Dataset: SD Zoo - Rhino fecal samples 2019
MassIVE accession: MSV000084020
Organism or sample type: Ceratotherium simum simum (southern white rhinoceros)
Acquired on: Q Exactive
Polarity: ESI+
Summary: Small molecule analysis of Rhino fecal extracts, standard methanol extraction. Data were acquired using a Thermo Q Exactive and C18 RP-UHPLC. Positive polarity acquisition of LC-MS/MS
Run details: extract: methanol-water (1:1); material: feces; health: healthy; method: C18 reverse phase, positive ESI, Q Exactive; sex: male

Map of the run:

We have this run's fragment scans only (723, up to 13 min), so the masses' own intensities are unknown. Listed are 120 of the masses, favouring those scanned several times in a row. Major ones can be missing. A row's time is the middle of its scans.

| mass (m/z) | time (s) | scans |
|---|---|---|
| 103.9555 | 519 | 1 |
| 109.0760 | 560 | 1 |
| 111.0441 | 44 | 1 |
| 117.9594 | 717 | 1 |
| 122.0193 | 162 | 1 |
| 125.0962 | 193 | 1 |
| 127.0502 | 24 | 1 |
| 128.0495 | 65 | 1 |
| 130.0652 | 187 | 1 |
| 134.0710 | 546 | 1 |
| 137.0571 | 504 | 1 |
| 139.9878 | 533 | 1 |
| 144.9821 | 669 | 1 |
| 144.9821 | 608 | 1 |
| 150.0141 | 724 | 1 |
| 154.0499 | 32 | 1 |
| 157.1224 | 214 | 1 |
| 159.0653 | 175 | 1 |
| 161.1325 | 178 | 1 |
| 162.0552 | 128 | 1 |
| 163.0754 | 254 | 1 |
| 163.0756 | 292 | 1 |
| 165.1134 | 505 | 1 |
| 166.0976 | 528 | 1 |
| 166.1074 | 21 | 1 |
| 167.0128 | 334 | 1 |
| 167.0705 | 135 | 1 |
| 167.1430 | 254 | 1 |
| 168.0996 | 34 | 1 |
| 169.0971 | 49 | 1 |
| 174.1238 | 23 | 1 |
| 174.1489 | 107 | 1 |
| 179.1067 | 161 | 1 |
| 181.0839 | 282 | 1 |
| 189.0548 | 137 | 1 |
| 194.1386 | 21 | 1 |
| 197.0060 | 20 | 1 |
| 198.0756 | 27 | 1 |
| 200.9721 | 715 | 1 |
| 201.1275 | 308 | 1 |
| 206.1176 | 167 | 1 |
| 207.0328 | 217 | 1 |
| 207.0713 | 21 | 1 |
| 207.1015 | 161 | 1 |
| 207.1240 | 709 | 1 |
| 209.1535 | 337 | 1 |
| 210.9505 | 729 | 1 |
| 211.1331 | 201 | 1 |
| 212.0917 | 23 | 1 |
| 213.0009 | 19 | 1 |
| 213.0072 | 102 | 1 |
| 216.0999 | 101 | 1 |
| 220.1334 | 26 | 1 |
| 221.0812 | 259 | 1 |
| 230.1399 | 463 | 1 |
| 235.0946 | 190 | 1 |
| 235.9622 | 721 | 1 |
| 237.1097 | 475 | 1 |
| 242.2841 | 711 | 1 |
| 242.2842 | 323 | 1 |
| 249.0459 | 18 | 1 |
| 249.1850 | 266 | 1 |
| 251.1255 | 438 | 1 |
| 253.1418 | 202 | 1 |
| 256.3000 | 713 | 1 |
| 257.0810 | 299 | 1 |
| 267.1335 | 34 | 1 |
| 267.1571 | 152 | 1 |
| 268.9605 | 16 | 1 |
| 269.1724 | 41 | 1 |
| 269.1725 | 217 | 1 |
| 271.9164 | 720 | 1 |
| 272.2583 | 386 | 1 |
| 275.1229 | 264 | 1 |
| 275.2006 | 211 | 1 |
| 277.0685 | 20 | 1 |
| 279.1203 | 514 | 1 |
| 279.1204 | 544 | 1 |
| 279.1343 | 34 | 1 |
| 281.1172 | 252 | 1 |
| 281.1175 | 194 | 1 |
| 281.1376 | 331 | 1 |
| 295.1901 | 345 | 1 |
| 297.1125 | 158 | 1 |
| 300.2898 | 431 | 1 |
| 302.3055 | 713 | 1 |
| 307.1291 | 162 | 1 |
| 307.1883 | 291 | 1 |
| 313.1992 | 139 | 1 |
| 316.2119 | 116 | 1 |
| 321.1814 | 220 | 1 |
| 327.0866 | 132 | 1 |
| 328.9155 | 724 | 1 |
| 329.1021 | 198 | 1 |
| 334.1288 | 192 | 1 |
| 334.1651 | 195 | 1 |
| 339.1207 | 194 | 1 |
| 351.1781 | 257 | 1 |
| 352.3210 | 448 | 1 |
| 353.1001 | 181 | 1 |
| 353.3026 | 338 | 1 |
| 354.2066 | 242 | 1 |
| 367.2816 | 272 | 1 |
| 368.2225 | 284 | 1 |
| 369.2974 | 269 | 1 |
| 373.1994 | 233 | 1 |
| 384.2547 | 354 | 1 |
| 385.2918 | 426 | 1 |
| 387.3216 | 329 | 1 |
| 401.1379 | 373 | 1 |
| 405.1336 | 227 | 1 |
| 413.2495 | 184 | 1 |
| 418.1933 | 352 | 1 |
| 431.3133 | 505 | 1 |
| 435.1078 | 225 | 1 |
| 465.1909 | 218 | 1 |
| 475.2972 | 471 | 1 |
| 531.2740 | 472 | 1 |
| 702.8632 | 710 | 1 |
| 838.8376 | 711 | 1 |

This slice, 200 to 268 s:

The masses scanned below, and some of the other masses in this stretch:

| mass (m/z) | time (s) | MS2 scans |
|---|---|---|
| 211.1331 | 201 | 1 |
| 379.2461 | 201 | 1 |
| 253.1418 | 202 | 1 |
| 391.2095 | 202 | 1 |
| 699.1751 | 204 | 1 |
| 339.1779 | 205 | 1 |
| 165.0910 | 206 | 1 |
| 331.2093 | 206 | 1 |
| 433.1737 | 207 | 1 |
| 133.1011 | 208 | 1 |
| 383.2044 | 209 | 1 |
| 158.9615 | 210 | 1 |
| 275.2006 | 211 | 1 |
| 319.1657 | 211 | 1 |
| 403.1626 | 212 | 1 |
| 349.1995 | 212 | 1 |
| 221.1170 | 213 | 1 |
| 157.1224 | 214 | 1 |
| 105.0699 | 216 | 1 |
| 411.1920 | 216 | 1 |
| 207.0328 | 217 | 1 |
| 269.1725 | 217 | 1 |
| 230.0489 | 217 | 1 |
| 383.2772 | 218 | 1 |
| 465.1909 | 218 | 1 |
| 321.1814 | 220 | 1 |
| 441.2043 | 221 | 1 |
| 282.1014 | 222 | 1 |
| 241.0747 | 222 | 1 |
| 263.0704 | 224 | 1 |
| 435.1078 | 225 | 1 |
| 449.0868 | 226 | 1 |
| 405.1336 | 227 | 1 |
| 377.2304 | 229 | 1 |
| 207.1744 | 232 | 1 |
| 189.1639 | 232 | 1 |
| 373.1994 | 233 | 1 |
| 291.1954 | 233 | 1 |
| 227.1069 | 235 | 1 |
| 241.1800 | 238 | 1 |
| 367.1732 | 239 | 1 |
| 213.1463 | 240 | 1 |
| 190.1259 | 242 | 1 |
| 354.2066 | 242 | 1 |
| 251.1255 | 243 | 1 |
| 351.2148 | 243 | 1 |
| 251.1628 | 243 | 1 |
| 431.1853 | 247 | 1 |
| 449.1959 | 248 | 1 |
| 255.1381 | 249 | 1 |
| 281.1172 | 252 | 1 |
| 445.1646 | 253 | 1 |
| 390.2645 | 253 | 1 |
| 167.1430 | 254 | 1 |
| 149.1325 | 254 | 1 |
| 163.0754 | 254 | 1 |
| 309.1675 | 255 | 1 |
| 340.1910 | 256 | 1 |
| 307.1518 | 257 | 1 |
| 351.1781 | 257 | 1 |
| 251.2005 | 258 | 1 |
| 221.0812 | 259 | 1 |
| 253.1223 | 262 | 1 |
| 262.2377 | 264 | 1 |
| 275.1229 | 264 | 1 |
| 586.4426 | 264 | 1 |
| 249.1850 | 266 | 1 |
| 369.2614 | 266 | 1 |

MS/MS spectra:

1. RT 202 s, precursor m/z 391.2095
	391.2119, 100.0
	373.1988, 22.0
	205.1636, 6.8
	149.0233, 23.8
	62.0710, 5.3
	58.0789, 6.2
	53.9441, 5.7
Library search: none. Candidate ion formulas, none certain: C20H32NaO6+, score 0.10. Neutral losses: H2O to 373.1988.

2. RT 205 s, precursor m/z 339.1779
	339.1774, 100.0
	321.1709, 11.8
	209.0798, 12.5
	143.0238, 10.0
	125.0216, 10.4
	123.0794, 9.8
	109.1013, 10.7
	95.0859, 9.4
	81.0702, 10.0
Tentative composition C16H28NaO6+. This scan alone may not settle the call.

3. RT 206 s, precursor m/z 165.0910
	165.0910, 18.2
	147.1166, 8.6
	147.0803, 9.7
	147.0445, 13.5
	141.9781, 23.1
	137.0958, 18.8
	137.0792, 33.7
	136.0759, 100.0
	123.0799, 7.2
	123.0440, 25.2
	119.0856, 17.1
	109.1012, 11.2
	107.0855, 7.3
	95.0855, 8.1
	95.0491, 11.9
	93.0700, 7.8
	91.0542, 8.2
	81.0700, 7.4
Composition C10H13O2+; not identified further.

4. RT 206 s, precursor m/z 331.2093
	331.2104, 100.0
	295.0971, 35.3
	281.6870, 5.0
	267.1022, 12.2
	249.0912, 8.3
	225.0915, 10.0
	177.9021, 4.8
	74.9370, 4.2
Composition C15H32NaO6+; not identified further. This ion alone may not settle the call.

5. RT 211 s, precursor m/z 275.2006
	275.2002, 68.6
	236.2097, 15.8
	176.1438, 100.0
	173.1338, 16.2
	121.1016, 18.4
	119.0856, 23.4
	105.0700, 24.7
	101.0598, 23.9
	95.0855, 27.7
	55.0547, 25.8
Composition C18H27O2+; not identified further. This scan alone may not settle the call.
Annotated peaks:
55.0547 = C4H7+
95.0855 = C7H11+
101.0598 = C5H9O2+
105.0700 = C8H9+
119.0856 = C9H11+
121.1016 = C9H13+
275.2002 = C18H27O2+ (precursor)

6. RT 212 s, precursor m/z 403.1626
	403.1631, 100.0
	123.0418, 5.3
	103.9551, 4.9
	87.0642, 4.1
Tentative composition C22H24N2NaO4+. This scan alone may not settle the call.

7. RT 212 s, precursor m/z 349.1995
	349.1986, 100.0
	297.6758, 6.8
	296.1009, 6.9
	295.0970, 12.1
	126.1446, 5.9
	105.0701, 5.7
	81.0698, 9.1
Tentative composition C18H30NaO5+. This ion alone may not settle the call.

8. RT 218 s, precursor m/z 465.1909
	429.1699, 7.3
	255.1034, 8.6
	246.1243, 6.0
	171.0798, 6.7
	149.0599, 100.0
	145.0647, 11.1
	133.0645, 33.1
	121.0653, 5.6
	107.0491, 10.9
Tentative composition C27H29O7+.
Annotated peaks:
107.0491 = C7H7O+
121.0653 = C8H9O+
133.0645 = C9H9O+
145.0647 = C10H9O+
149.0599 = C9H9O2+
171.0798 = C12H11O+
429.1699 = C27H25O5+ (2 H2O lost)

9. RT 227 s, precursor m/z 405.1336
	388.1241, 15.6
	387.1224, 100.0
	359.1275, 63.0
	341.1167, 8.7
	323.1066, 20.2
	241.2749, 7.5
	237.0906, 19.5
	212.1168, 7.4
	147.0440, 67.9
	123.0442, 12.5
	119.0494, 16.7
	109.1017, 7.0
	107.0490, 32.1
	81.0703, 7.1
Composition C24H21O6+; not identified further.
Annotated peaks:
81.0703 = C6H9+
107.0490 = C7H7O+
109.1017 = C8H13+
119.0494 = C8H7O+
123.0442 = C7H7O2+
147.0440 = C9H7O2+
237.0906 = C16H13O2+
323.1066 = C23H15O2+
341.1167 = C23H17O3+ (CH2O2 + H2O lost)
359.1275 = C23H19O4+ (CH2O2 lost)
387.1224 = C24H19O5+ (H2O lost)

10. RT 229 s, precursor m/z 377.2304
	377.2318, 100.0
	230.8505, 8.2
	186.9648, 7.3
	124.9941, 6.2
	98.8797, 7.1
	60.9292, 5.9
Tentative composition C20H34NaO5+. This scan alone may not settle the call.

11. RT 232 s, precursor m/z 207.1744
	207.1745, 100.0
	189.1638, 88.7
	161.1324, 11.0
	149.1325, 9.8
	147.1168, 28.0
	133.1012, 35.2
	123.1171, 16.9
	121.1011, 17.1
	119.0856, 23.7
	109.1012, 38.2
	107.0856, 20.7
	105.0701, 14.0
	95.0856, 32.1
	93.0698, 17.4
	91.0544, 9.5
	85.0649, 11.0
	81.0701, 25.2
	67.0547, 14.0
Composition C14H23O+; not identified further.
Annotated peaks:
67.0547 = C5H7+
81.0701 = C6H9+
85.0649 = C5H9O+
91.0544 = C7H7+
93.0698 = C7H9+
95.0856 = C7H11+
105.0701 = C8H9+
107.0856 = C8H11+
109.1012 = C8H13+ (C6H10O lost)
119.0856 = C9H11+ (C5H12O lost)
121.1011 = C9H13+ (C5H10O lost)
123.1171 = C9H15+ (C5H8O lost)
133.1012 = C10H13+ (C4H10O lost)
147.1168 = C11H15+ (C3H8O lost)
149.1325 = C11H17+ (C3H6O lost)
161.1324 = C12H17+ (C2H6O lost)
189.1638 = C14H21+ (H2O lost)
207.1745 = C14H23O+ (precursor)

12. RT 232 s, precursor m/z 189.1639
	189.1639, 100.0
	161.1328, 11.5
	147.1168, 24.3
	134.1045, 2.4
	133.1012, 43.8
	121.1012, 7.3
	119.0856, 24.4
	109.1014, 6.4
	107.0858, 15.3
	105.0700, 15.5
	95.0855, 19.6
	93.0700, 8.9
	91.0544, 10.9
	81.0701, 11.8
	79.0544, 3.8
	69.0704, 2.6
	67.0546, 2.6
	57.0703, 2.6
Composition C14H21+; not identified further.
Annotated peaks:
57.0703 = C4H9+
67.0546 = C5H7+
69.0704 = C5H9+
79.0544 = C6H7+
81.0701 = C6H9+
91.0544 = C7H7+ (C7H14 lost)
93.0700 = C7H9+ (C7H12 lost)
95.0855 = C7H11+ (C7H10 lost)
105.0700 = C8H9+ (C6H12 lost)
107.0858 = C8H11+ (C6H10 lost)
109.1014 = C8H13+ (C6H8 lost)
119.0856 = C9H11+ (C5H10 lost)
121.1012 = C9H13+ (C5H8 lost)
133.1012 = C10H13+ (C4H8 lost)
147.1168 = C11H15+ (C3H6 lost)
161.1328 = C12H17+ (C2H4 lost)
189.1639 = C14H21+ (precursor)

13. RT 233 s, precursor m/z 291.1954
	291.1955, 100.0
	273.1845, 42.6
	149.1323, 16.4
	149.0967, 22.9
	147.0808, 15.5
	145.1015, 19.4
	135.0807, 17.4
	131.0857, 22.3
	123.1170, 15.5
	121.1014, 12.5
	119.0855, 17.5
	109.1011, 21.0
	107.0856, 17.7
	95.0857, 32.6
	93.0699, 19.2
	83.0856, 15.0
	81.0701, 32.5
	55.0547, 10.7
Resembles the [M+H-H2O]+ spectrum of FA 18:3;O2 (m/z 293.2111); the precursor differs by -H2. That gives C18H27O3+. Treat the relationship as a lead only.
Annotated peaks:
55.0547 = C4H7+
81.0701 = C6H9+
83.0856 = C6H11+
93.0699 = C7H9+
95.0857 = C7H11+
107.0856 = C8H11+
109.1011 = C8H13+
119.0855 = C9H11+
121.1014 = C9H13+
123.1170 = C9H15+
131.0857 = C10H11+
135.0807 = C9H11O+
145.1015 = C11H13+
147.0808 = C10H11O+
149.0967 = C10H13O+
273.1845 = C18H25O2+ (H2O lost)
291.1955 = C18H27O3+ (precursor)

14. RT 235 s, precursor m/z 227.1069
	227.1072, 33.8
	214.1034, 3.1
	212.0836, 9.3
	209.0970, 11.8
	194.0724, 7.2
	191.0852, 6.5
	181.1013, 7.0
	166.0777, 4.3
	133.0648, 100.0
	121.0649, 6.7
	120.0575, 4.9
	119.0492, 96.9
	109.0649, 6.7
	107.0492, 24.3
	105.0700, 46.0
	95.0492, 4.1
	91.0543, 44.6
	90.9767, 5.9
C15H15O2+; most likely C15H14O2 as [M+H]+. No structure assigned. Class: Stilbenes.
Annotated peaks:
91.0543 = C7H7+
95.0492 = C6H7O+
105.0700 = C8H9+
107.0492 = C7H7O+
109.0649 = C7H9O+
119.0492 = C8H7O+
121.0649 = C8H9O+
133.0648 = C9H9O+ (C6H6O lost)
181.1013 = C14H13+ (CH2O2 lost)
191.0852 = C15H11+ (2 H2O lost)
209.0970 = C15H13O+ (H2O lost)
227.1072 = C15H15O2+ (precursor)

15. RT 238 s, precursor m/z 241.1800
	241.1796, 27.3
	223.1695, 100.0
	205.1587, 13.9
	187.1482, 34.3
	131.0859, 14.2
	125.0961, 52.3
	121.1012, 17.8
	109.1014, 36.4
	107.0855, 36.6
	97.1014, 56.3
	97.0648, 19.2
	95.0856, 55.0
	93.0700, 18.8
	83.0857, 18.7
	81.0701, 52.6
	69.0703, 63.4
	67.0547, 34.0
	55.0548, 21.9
Level 3: related to FA 18:2;O, with -C4H8 (-56.0626 Da). So [M+H]+ of C14H24O3. Suggests C4H8 fewer (shorter chain). The formula is firmer than the structure.
Annotated peaks:
55.0548 = C4H7+
67.0547 = C5H7+
69.0703 = C5H9+
81.0701 = C6H9+
83.0857 = C6H11+
93.0700 = C7H9+
95.0856 = C7H11+
97.0648 = C6H9O+
97.1014 = C7H13+
107.0855 = C8H11+
109.1014 = C8H13+
121.1012 = C9H13+
125.0961 = C8H13O+
131.0859 = C10H11+
187.1482 = C14H19+ (3 H2O lost)
205.1587 = C14H21O+ (2 H2O lost)
223.1695 = C14H23O2+ (H2O lost)
241.1796 = C14H25O3+ (precursor)

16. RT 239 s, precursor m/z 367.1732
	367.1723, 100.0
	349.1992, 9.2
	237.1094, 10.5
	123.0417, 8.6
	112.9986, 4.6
Tentative composition C17H28NaO7+. This scan alone may not settle the call.
Annotated peaks:
123.0417 = C5H8NaO2+
237.1094 = C11H18NaO4+
367.1723 = C17H28NaO7+ (precursor)

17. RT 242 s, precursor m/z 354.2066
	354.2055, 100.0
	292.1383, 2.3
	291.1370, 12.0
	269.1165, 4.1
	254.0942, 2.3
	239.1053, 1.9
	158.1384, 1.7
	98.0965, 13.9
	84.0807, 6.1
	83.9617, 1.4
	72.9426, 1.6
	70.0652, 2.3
Composition C22H28NO3+; not identified further.

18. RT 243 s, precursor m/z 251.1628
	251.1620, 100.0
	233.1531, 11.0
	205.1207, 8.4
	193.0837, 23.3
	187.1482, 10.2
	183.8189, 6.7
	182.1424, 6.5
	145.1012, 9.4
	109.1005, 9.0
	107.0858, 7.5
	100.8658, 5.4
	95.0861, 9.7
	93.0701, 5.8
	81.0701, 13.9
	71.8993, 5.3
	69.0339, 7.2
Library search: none. Formula: undetermined. Neutral losses: H2O to 233.1531, C2H6O to 205.1207. Fragments with one fitting formula: 145.1012 C11H13+, 107.0858 C8H11+, 95.0861 C7H11+, 93.0701 C7H9+, 81.0701 C6H9+, 69.0339 C4H5O+.

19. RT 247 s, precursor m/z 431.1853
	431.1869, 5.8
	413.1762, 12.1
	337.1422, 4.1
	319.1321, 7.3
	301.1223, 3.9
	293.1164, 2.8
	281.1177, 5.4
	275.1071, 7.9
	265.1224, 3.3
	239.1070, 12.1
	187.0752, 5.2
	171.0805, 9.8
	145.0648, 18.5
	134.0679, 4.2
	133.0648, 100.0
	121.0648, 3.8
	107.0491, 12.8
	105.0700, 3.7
Composition C27H27O5+; not identified further.
Annotated peaks:
107.0491 = C7H7O+
133.0648 = C9H9O+
145.0648 = C10H9O+
171.0805 = C12H11O+
187.0752 = C12H11O2+
239.1070 = C16H15O2+
275.1071 = C19H15O2+
281.1177 = C18H17O3+
413.1762 = C27H25O4+ (H2O lost)
431.1869 = C27H27O5+ (precursor)

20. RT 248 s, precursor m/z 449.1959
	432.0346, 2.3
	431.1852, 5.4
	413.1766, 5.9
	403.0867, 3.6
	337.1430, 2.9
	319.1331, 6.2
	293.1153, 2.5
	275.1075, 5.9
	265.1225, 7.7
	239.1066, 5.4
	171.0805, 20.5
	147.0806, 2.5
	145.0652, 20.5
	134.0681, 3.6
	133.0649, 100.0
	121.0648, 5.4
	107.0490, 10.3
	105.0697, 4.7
Composition C27H29O6+; not identified further.
Annotated peaks:
105.0697 = C8H9+
107.0490 = C7H7O+
121.0648 = C8H9O+
133.0649 = C9H9O+
145.0652 = C10H9O+
171.0805 = C12H11O+
239.1066 = C16H15O2+
265.1225 = C18H17O2+
275.1075 = C19H15O2+
319.1331 = C21H19O3+
431.1852 = C27H27O5+ (H2O lost)

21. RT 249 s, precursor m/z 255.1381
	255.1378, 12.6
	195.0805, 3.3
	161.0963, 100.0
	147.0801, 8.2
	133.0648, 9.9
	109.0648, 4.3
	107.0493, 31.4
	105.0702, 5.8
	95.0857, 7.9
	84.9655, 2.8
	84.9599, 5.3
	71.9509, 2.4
Composition C17H19O2+; not identified further.
Annotated peaks:
95.0857 = C7H11+
105.0702 = C8H9+
107.0493 = C7H7O+
109.0648 = C7H9O+
133.0648 = C9H9O+
147.0801 = C10H11O+
161.0963 = C11H13O+ (C6H6O lost)
255.1378 = C17H19O2+ (precursor)

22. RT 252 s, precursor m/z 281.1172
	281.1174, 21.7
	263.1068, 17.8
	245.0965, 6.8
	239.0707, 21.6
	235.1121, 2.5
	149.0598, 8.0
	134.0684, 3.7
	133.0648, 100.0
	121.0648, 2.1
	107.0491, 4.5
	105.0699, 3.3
Composition C18H17O3+; not identified further. Class: Furanoid lignans.
Annotated peaks:
107.0491 = C7H7O+
133.0648 = C9H9O+
149.0598 = C9H9O2+
239.0707 = C15H11O3+ (C3H6 lost)
245.0965 = C18H13O+ (2 H2O lost)
263.1068 = C18H15O2+ (H2O lost)
281.1174 = C18H17O3+ (precursor)

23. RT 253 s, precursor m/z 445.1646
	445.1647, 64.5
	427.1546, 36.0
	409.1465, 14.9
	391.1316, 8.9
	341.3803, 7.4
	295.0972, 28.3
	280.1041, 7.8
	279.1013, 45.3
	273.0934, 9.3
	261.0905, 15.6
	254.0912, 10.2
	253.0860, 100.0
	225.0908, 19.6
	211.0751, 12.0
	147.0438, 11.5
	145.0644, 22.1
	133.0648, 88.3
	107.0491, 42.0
C27H25O6+; most likely C27H24O6 as [M+H]+. No structure assigned.
Annotated peaks:
107.0491 = C7H7O+
133.0648 = C9H9O+
145.0644 = C10H9O+
147.0438 = C9H7O2+
211.0751 = C14H11O2+
225.0908 = C15H13O2+
253.0860 = C16H13O3+
261.0905 = C18H13O2+
279.1013 = C18H15O3+
295.0972 = C18H15O4+
427.1546 = C27H23O5+ (H2O lost)
445.1647 = C27H25O6+ (precursor)

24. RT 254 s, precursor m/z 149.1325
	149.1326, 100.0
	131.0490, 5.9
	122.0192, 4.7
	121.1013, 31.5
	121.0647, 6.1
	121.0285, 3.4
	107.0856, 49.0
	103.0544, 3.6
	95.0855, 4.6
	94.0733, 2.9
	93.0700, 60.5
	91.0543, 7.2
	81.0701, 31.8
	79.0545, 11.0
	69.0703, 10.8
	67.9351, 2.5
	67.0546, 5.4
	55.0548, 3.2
Composition C11H17+; not identified further.
Annotated peaks:
55.0548 = C4H7+ (C7H10 lost)
67.0546 = C5H7+ (C6H10 lost)
69.0703 = C5H9+ (C6H8 lost)
79.0545 = C6H7+ (C5H10 lost)
81.0701 = C6H9+ (C5H8 lost)
91.0543 = C7H7+ (C4H10 lost)
93.0700 = C7H9+ (C4H8 lost)
95.0855 = C7H11+ (C4H6 lost)
107.0856 = C8H11+ (C3H6 lost)
121.1013 = C9H13+ (C2H4 lost)
149.1326 = C11H17+ (precursor)

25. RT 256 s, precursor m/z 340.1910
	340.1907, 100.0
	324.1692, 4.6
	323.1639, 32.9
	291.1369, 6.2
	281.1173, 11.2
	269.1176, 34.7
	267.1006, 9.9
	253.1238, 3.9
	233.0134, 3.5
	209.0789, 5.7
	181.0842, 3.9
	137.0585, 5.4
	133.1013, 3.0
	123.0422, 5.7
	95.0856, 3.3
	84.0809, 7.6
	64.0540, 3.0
Composition C21H26NO3+; not identified further.
Annotated peaks:
84.0809 = C5H10N+
95.0856 = C7H11+
133.1013 = C10H13+
269.1176 = C17H17O3+ (C4H9N lost)
281.1173 = C18H17O3+ (C3H9N lost)
323.1639 = C21H23O3+ (NH3 lost)
340.1907 = C21H26NO3+ (precursor)

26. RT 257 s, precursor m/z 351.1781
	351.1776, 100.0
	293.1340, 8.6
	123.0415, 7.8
Tentative composition C17H28NaO6+. This scan alone may not settle the call.

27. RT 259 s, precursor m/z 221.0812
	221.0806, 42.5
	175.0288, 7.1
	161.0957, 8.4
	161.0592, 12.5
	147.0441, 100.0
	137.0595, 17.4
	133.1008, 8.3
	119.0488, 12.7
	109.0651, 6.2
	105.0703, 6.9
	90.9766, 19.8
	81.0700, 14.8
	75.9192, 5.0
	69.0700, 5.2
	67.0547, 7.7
Tentative composition C12H13O4+.
Annotated peaks:
67.0547 = C5H7+
69.0700 = C5H9+
81.0700 = C6H9+
105.0703 = C8H9+
109.0651 = C7H9O+
119.0488 = C8H7O+
133.1008 = C10H13+ (C2O4 lost)
137.0595 = C8H9O2+ (C4H4O2 lost)
147.0441 = C9H7O2+ (C3H6O2 lost)
161.0592 = C10H9O2+ (C2H4O2 lost)
221.0806 = C12H13O4+ (precursor)

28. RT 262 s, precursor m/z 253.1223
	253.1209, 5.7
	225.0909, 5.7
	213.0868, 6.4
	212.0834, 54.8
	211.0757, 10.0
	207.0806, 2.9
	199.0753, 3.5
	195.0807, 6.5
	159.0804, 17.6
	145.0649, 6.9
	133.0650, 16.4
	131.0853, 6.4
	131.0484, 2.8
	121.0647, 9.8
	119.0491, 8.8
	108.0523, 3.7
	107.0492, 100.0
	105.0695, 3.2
Composition C17H17O2+; not identified further.
Annotated peaks:
107.0492 = C7H7O+
119.0491 = C8H7O+
121.0647 = C8H9O+
131.0853 = C10H11+
133.0650 = C9H9O+
145.0649 = C10H9O+
159.0804 = C11H11O+ (C6H6O lost)
195.0807 = C14H11O+ (C3H6O lost)
211.0757 = C14H11O2+ (C3H6 lost)
212.0834 = C14H12O2+•
225.0909 = C15H13O2+ (C2H4 lost)
253.1209 = C17H17O2+ (precursor)

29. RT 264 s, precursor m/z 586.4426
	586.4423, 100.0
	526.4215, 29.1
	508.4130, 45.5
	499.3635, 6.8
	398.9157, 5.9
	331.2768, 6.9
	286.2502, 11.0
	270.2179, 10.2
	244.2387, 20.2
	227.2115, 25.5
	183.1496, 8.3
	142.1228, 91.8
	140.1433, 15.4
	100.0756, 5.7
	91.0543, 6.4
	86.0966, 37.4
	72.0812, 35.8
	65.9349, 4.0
Tentative composition C31H60N3O7+.
Annotated peaks:
72.0812 = C4H10N+
86.0966 = C5H12N+
91.0543 = C7H7+
100.0756 = C5H10NO+
140.1433 = C9H18N+
142.1228 = C8H16NO+
183.1496 = C10H19N2O+
227.2115 = C13H27N2O+
244.2387 = C13H30N3O+
270.2179 = C14H28N3O2+
499.3635 = C28H51O7+ (C3H9N3 lost)
526.4215 = C29H56N3O5+ (C2H4O2 lost)
586.4423 = C31H60N3O7+ (precursor)

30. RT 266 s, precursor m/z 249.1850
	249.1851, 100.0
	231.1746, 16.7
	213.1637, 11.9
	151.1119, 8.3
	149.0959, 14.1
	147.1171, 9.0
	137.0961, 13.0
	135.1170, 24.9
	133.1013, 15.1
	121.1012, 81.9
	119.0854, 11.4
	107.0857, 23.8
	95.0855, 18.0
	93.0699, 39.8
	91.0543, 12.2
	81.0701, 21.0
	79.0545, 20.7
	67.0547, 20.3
Composition C16H25O2+; not identified further.
Annotated peaks:
67.0547 = C5H7+
79.0545 = C6H7+
81.0701 = C6H9+
91.0543 = C7H7+
93.0699 = C7H9+
95.0855 = C7H11+
107.0857 = C8H11+
119.0854 = C9H11+
121.1012 = C9H13+
133.1013 = C10H13+
135.1170 = C10H15+
137.0961 = C9H13O+
147.1171 = C11H15+
149.0959 = C10H13O+
151.1119 = C10H15O+ (C6H10O lost)
213.1637 = C16H21+ (2 H2O lost)
231.1746 = C16H23O+ (H2O lost)
249.1851 = C16H25O2+ (precursor)

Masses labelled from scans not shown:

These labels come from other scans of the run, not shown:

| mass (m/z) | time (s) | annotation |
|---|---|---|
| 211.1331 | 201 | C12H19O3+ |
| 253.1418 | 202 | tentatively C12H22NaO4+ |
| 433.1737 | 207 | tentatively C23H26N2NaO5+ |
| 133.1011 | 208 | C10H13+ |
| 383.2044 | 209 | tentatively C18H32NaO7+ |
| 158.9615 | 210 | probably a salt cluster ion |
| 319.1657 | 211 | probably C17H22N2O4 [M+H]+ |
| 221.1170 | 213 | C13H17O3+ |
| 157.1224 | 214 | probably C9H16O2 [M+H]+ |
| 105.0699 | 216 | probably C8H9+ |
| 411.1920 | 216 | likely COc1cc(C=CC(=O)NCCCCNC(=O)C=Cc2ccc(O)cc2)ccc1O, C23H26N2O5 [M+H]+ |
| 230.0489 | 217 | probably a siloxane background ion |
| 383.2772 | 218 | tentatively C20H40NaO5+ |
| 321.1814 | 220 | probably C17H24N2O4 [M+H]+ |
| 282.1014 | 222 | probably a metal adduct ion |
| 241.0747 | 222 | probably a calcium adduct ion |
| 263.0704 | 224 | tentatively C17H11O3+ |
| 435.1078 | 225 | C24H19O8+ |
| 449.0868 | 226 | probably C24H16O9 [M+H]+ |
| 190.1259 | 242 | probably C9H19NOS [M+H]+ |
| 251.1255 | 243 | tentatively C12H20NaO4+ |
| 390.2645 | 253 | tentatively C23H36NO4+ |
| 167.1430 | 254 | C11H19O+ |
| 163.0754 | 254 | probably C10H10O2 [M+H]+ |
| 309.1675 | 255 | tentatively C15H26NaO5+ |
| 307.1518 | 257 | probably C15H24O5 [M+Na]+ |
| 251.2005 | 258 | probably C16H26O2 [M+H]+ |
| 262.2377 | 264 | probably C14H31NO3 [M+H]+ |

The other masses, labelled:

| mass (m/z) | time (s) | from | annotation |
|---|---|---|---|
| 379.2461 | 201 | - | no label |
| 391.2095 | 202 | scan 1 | no label |
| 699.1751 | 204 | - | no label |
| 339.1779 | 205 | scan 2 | tentatively C16H28NaO6+ |
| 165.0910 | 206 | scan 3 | probably C10H13O2+ |
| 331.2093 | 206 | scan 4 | probably C15H32NaO6+ |
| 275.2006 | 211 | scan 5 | probably C18H27O2+ |
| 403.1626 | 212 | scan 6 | tentatively C22H24N2NaO4+ |
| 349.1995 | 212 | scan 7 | tentatively C18H30NaO5+ |
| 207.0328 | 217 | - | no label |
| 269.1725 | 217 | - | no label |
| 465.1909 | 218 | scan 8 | tentatively C27H29O7+ |
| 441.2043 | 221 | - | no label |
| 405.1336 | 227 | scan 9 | C24H21O6+ |
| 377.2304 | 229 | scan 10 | tentatively C20H34NaO5+ |
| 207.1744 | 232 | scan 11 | C14H23O+ |
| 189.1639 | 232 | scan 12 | C14H21+ |
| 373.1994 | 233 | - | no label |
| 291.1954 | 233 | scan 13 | C18H27O3+ |
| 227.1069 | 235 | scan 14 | probably C15H14O2 [M+H]+ |
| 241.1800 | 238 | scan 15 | probably C14H24O3 [M+H]+ |
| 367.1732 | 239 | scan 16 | tentatively C17H28NaO7+ |
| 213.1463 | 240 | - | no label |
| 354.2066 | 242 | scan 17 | probably C22H28NO3+ |
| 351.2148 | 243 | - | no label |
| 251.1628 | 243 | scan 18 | no label |
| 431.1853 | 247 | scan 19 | C27H27O5+ |
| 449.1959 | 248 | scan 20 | C27H29O6+ |
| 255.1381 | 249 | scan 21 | C17H19O2+ |
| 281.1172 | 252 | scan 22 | C18H17O3+ |
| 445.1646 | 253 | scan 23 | probably C27H24O6 [M+H]+ |
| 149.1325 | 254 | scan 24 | C11H17+ |
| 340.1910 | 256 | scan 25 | C21H26NO3+ |
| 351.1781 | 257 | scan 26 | tentatively C17H28NaO6+ |
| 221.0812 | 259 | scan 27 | tentatively C12H13O4+ |
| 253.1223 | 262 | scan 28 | C17H17O2+ |
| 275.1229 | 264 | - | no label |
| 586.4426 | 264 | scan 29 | tentatively C31H60N3O7+ |
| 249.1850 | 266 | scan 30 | C16H25O2+ |
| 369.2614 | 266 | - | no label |